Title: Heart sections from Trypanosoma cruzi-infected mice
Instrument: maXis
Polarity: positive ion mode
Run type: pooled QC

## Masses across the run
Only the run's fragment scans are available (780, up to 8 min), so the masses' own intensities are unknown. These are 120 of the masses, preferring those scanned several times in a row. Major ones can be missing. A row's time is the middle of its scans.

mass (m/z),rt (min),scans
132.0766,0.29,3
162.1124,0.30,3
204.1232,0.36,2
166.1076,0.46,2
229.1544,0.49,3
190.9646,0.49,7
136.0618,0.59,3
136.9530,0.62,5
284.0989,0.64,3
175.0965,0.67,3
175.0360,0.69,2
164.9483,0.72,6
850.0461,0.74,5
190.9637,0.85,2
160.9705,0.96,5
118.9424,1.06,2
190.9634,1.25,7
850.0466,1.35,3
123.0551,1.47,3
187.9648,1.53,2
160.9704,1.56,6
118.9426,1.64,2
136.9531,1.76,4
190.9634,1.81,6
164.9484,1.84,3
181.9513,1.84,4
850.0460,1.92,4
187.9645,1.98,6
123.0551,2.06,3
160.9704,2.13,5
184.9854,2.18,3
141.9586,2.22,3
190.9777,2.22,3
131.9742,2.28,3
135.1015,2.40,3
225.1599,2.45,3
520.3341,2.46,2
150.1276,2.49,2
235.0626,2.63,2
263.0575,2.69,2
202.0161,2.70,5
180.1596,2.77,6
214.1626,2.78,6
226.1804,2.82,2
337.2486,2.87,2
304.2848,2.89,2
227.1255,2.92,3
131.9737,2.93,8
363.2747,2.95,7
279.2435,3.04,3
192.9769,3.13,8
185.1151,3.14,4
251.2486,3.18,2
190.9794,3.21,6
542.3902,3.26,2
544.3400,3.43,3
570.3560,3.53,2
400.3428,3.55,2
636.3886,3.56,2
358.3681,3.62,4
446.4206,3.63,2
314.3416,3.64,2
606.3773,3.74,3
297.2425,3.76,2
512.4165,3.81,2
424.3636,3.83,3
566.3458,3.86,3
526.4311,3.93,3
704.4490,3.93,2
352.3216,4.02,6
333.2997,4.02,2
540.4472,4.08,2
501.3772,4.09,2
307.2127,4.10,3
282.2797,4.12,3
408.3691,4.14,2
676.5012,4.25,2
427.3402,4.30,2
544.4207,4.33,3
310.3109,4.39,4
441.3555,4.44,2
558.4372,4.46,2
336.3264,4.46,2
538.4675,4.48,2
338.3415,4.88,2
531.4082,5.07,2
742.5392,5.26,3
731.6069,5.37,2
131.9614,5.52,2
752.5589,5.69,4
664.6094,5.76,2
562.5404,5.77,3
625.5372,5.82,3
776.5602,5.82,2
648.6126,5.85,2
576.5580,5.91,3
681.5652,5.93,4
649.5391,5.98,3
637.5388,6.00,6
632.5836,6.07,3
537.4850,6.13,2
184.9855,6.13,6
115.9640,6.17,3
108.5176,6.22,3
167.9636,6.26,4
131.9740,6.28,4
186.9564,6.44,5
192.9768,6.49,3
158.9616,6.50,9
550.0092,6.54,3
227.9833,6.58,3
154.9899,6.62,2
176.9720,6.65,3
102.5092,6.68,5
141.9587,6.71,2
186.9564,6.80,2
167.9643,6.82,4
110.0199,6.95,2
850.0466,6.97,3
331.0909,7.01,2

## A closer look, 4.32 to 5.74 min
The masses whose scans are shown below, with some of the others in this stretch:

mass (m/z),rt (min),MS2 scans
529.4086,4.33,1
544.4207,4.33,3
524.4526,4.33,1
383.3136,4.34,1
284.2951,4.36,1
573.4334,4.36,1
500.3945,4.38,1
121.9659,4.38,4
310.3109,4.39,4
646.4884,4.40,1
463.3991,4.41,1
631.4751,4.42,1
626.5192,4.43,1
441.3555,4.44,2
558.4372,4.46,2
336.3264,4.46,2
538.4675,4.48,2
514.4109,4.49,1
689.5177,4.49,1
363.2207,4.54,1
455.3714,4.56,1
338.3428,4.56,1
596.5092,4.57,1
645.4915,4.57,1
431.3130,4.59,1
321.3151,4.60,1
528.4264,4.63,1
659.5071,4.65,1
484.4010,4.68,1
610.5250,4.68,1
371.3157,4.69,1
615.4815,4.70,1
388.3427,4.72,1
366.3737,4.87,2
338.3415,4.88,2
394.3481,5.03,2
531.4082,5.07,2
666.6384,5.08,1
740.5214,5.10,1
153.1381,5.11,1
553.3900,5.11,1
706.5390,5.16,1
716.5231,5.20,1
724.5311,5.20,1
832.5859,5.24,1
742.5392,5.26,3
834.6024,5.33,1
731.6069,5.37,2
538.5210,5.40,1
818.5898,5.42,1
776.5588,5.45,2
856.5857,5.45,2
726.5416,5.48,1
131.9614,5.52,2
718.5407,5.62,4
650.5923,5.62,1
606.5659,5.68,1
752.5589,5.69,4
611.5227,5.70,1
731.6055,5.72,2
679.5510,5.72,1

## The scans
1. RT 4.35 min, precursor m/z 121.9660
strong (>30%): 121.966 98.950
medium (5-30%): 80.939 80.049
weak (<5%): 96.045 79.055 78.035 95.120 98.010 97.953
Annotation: Likely inorganic or metal-containing ion. A better scan would help confirm this.

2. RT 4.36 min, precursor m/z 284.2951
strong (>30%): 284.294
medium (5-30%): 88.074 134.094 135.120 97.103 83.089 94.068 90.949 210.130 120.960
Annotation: Tentative composition C18H38NO+.

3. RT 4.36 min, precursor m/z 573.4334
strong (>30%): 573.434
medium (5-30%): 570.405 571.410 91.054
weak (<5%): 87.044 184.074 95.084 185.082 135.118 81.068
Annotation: No confident formula. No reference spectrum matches.

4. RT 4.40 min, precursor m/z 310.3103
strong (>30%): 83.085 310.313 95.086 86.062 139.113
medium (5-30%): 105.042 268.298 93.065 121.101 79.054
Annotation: Losses from the precursor: C2H2O to 268.298. Candidate ion formulas, none certain: C20H40NO+ 0.71. If right, neutral C20H39NO, [M+H]+. If C20H40NO+: fragment formulas: 268.298 C18H38N+, 139.113 C9H15O+, 121.101 C9H13+, 95.086 C7H11+, 83.085 C6H11+, 79.054 C6H7+. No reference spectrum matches.

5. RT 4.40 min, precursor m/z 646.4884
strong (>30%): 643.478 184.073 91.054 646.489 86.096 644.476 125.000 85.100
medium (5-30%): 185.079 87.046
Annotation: No confident formula. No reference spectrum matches.

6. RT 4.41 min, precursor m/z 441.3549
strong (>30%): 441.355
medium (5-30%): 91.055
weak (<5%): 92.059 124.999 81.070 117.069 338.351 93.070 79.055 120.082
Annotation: No confident formula. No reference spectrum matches.

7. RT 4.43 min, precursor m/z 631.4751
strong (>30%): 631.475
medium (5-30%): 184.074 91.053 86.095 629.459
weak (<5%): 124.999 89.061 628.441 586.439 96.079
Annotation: No confident formula. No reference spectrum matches.

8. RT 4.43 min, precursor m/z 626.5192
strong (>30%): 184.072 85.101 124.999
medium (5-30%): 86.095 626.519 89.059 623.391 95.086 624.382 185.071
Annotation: No confident formula. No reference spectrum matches.

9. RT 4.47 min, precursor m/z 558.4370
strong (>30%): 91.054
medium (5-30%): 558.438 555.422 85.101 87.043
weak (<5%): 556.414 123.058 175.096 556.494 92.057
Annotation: No confident formula. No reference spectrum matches.

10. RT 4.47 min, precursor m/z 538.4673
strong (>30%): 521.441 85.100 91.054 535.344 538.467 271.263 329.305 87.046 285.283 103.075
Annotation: Losses from the precursor: NH3 to 521.441. No confident formula. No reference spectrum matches.

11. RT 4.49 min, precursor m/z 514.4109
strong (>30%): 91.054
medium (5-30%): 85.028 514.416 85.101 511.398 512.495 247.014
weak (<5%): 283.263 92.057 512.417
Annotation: Tentative composition C29H56NO6+.
Peaks:
283.263 = C18H35O2+
91.054 = C7H7+
85.101 = C6H13+
85.028 = C4H5O2+

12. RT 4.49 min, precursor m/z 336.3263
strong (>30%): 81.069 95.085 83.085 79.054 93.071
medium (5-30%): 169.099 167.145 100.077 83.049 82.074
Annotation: Tentative composition C22H42NO+. A better scan would help confirm this.
Peaks:
100.077 = C5H10NO+
95.085 = C7H11+
93.071 = C7H9+
83.085 = C6H11+
83.049 = C5H7O+
81.069 = C6H9+
79.054 = C6H7+

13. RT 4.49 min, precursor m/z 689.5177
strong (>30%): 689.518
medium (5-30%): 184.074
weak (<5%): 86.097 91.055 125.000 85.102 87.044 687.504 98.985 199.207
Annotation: Tentative composition C37H74N2O7P+.
Peaks:
689.518 = precursor
199.207 = C13H27O+
125.000 = C2H6O4P+
98.985 = H4O4P+
91.055 = C7H7+
87.044 = C4H7O2+
86.097 = C5H12N+
85.102 = C6H13+

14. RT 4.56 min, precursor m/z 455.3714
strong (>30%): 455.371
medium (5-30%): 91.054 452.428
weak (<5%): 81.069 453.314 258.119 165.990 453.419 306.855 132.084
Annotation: No confident formula. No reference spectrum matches.

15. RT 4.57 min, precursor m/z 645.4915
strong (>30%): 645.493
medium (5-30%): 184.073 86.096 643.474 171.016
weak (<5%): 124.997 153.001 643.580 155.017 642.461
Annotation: No confident formula. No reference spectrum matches.

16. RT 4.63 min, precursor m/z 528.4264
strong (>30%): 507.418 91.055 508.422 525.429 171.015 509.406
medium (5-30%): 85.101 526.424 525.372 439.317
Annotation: Losses from the precursor: HF to 508.422. No confident formula. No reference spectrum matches.

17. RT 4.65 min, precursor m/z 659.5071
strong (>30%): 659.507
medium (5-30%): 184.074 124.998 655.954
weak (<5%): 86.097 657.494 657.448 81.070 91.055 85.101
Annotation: No confident formula. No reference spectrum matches.

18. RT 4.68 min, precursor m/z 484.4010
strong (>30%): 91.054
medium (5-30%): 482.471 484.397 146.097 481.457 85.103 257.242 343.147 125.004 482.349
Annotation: Candidate ion formulas, none certain: C28H54NO5+ 0.24. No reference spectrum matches.

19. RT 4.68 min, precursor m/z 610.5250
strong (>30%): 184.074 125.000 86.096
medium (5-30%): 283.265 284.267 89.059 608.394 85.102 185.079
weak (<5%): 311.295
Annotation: No confident formula. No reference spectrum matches.

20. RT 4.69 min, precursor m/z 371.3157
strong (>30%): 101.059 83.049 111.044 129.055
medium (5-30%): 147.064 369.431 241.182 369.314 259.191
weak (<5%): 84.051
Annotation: Tentatively Dioctyl adipate, CCCCCCCCOC(=O)CCCCC(=O)OCCCCCCCC or a related isomer (C22H42O4, [M+H]+). Likely class: Fatty Acyls.
Chance of each structure for C22H42O4 [M+H]+:
40% Dioctyl adipate, CCCCCCCCOC(=O)CCCCC(=O)OCCCCCCCC
30% Di(2-ethylhexyl) adipate, CCCCC(CC)COC(=O)CCCCC(=O)OCC(CC)CCCC
5% bis(6-methylheptyl) hexanedioate, CC(C)CCCCCOC(=O)CCCCC(=O)OCCCCCC(C)C
4% dioctan-2-yl hexanedioate, CCCCCCC(C)OC(=O)CCCCC(=O)OC(C)CCCCCC
21% other
Peaks:
259.191 = C14H27O4+
241.182 = C14H25O3+
147.064 = C6H11O4+
129.055 = C6H9O3+
111.044 = C6H7O2+
101.059 = C5H9O2+
83.049 = C5H7O+

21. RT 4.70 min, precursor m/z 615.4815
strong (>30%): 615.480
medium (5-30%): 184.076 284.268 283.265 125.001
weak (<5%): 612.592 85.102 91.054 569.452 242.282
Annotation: No confident formula. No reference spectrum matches.

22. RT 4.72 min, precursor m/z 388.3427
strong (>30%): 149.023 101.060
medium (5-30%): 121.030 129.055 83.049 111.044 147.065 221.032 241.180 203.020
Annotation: Appears at about the same time as scan 20, and together they fit one molecule, C22H42O4, as [M+H]+ there and [M+NH4]+ here. The ion is then C22H46NO4+.

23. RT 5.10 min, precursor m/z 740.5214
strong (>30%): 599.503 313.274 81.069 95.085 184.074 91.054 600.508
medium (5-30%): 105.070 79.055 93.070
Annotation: Ion formula C41H75NO8P+; adduct and structure open. Likely class: Glycerophospholipids.
Peaks:
599.503 = C39H67O4+
313.274 = C19H37O3+
105.070 = C8H9+
95.085 = C7H11+
93.070 = C7H9+
91.054 = C7H7+
81.069 = C6H9+
79.055 = C6H7+

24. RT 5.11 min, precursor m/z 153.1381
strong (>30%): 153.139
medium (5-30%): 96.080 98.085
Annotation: Ion formula C9H17N2+; adduct and structure open.
Peaks:
153.139 = precursor
96.080 = C6H10N+ loss of C3H7N

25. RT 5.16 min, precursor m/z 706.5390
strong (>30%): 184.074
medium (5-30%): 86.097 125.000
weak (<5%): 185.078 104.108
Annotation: phosphatidylcholine; PC 30:0; C38H76NO8P; [M+H]+.
Peaks:
125.000 = C2H6O4P+
86.097 = C5H12N+

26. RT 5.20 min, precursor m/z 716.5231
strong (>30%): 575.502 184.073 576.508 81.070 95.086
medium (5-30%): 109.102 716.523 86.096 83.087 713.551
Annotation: Level 4: C39H75NO8P+.
Peaks:
716.523 = precursor
576.508 = C33H71NO4P+
575.502 = C37H67O4+
184.073 = C5H15NO4P+
109.102 = C8H13+
95.086 = C7H11+
86.096 = C5H12N+
83.087 = C6H11+
81.070 = C6H9+

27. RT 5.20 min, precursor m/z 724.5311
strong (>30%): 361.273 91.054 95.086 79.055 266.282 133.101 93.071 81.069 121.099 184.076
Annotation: C41H75NO7P+; most likely C41H74NO7P as [M+H]+. No structure assigned. Likely class: Glycerophospholipids.
Peaks:
361.273 = C23H37O3+
266.282 = C18H36N+
184.076 = C12H10NO+
133.101 = C10H13+
95.086 = C7H11+
93.071 = C7H9+
91.054 = C7H7+
81.069 = C6H9+
79.055 = C6H7+

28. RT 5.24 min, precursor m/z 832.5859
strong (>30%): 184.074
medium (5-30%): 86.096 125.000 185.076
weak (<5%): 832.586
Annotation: phosphatidylcholine; PC 40:7; C48H82NO8P; [M+H]+.
Peaks:
832.586 = precursor
125.000 = C2H6O4P+
86.096 = C5H12N+

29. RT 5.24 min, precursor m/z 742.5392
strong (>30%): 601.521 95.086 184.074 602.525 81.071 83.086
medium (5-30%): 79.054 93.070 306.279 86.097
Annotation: Ion formula C41H77NO8P+; adduct and structure open. Likely class: Glycerophospholipids.
Peaks:
601.521 = C39H69O4+
306.279 = C20H36NO+
95.086 = C7H11+
93.070 = C7H9+
86.097 = C5H12N+
83.086 = C6H11+
81.071 = C6H9+
79.054 = C6H7+

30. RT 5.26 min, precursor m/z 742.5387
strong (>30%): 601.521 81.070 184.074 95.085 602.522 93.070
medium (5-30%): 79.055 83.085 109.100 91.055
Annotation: Ion formula C41H77NO8P+; adduct and structure open. Likely class: Glycerophospholipids.
Peaks:
602.522 = C35H73NO4P+
601.521 = C39H69O4+
184.074 = C5H15NO4P+
109.100 = C8H13+
95.085 = C7H11+
93.070 = C7H9+
91.055 = C7H7+
83.085 = C6H11+
81.070 = C6H9+
79.055 = C6H7+

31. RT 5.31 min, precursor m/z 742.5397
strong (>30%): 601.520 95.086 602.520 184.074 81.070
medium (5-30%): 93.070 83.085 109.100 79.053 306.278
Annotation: Ion formula C41H77NO8P+; adduct and structure open. Likely class: Glycerophospholipids.
Peaks:
601.520 = C39H69O4+
306.278 = C20H36NO+
109.100 = C8H13+
95.086 = C7H11+
93.070 = C7H9+
83.085 = C6H11+
81.070 = C6H9+
79.053 = C6H7+

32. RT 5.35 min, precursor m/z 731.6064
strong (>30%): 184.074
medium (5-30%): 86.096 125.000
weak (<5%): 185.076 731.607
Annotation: [M+H]+ of SM 36:1;O2, C41H83N2O6P (rule-based lipid annotation).
Peaks:
731.607 = precursor
184.074 = C5H15NO4P+
125.000 = C2H6O4P+
86.096 = C5H12N+

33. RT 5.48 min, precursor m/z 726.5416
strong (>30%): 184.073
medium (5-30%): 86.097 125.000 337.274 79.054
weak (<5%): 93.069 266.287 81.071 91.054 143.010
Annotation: Tentative composition C41H77NO7P+. This spectrum alone may not be enough to confirm it.
Peaks:
337.274 = C21H37O3+
184.073 = C5H15NO4P+
125.000 = C2H6O4P+
93.069 = C7H9+
86.097 = C5H12N+
79.054 = C6H7+

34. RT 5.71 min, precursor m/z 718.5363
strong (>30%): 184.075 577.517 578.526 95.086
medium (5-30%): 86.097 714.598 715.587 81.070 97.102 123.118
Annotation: Ion formula C39H77NO8P+; adduct and structure open. Likely class: Glycerophospholipids.
Peaks:
578.526 = C33H73NO4P+
577.517 = C37H69O4+
123.118 = C9H15+
97.102 = C7H13+
95.086 = C7H11+
86.097 = C5H12N+
81.070 = C6H9+

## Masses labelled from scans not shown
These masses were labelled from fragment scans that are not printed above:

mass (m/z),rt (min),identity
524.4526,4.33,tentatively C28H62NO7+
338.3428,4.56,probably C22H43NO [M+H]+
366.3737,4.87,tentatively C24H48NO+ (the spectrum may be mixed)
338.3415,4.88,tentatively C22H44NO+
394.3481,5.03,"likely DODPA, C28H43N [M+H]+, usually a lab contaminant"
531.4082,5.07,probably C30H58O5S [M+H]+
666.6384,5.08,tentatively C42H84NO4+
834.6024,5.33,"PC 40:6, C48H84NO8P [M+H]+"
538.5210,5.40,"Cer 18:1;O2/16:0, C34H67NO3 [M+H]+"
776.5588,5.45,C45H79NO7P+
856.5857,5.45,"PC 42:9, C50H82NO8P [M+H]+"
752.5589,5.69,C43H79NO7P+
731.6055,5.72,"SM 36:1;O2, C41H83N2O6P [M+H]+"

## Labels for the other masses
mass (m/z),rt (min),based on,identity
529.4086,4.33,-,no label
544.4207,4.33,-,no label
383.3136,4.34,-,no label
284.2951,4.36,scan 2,tentatively C18H38NO+
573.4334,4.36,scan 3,no label
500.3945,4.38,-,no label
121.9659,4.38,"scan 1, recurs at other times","probably an inorganic or metal-containing ion (perhaps background, or a peak's tail)"
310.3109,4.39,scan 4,no label
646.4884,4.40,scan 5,no label
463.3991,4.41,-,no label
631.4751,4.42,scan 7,no label
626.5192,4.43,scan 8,no label
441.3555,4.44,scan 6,no label
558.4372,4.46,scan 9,no label
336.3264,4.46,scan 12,tentatively C22H42NO+
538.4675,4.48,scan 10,no label
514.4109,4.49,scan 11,tentatively C29H56NO6+
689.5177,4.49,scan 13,tentatively C37H74N2O7P+
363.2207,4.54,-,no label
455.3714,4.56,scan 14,no label
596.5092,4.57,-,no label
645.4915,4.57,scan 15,no label
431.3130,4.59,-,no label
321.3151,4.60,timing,probably [M+H-NH3]+ of the molecule that gives 338.3428 (C22H43NO)
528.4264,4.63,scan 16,no label
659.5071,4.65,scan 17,no label
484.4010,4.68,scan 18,no label
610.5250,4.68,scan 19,no label
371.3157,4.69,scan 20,"tentatively Dioctyl adipate or an isomer, C22H42O4 [M+H]+, usually a lab contaminant"
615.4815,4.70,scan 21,no label
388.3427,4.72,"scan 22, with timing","probably [M+NH4]+ of the molecule that gives 371.3157 (tentatively Dioctyl adipate or an isomer), usually a lab contaminant"
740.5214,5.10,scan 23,C41H75NO8P+
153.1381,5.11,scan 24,C9H17N2+
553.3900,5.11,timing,probably [M+Na]+ of the molecule that gives 531.4082 (C30H58O5S)
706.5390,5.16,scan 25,"PC 30:0, C38H76NO8P [M+H]+"
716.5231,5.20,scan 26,C39H75NO8P+
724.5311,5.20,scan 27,probably C41H74NO7P [M+H]+
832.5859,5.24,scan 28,"PC 40:7, C48H82NO8P [M+H]+"
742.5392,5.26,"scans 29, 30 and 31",C41H77NO8P+
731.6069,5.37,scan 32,"SM 36:1;O2, C41H83N2O6P [M+H]+"
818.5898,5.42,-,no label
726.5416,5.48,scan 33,tentatively C41H77NO7P+
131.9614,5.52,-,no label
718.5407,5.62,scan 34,C39H77NO8P+
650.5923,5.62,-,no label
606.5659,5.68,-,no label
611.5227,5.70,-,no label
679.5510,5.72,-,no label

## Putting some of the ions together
- At 4.56 min, 2 masses probably come from one molecule, C22H43NO: 338.3428 [M+H]+ and 321.3151 [M+H-NH3]+.
- At 4.69 min, 2 masses probably come from one molecule, tentatively Dioctyl adipate or an isomer (C22H42O4), usually a lab contaminant: 371.3157 [M+H]+ and 388.3427 [M+NH4]+.
- At 5.07 min, 2 masses probably come from one molecule, C30H58O5S: 531.4082 [M+H]+ and 553.3900 [M+Na]+.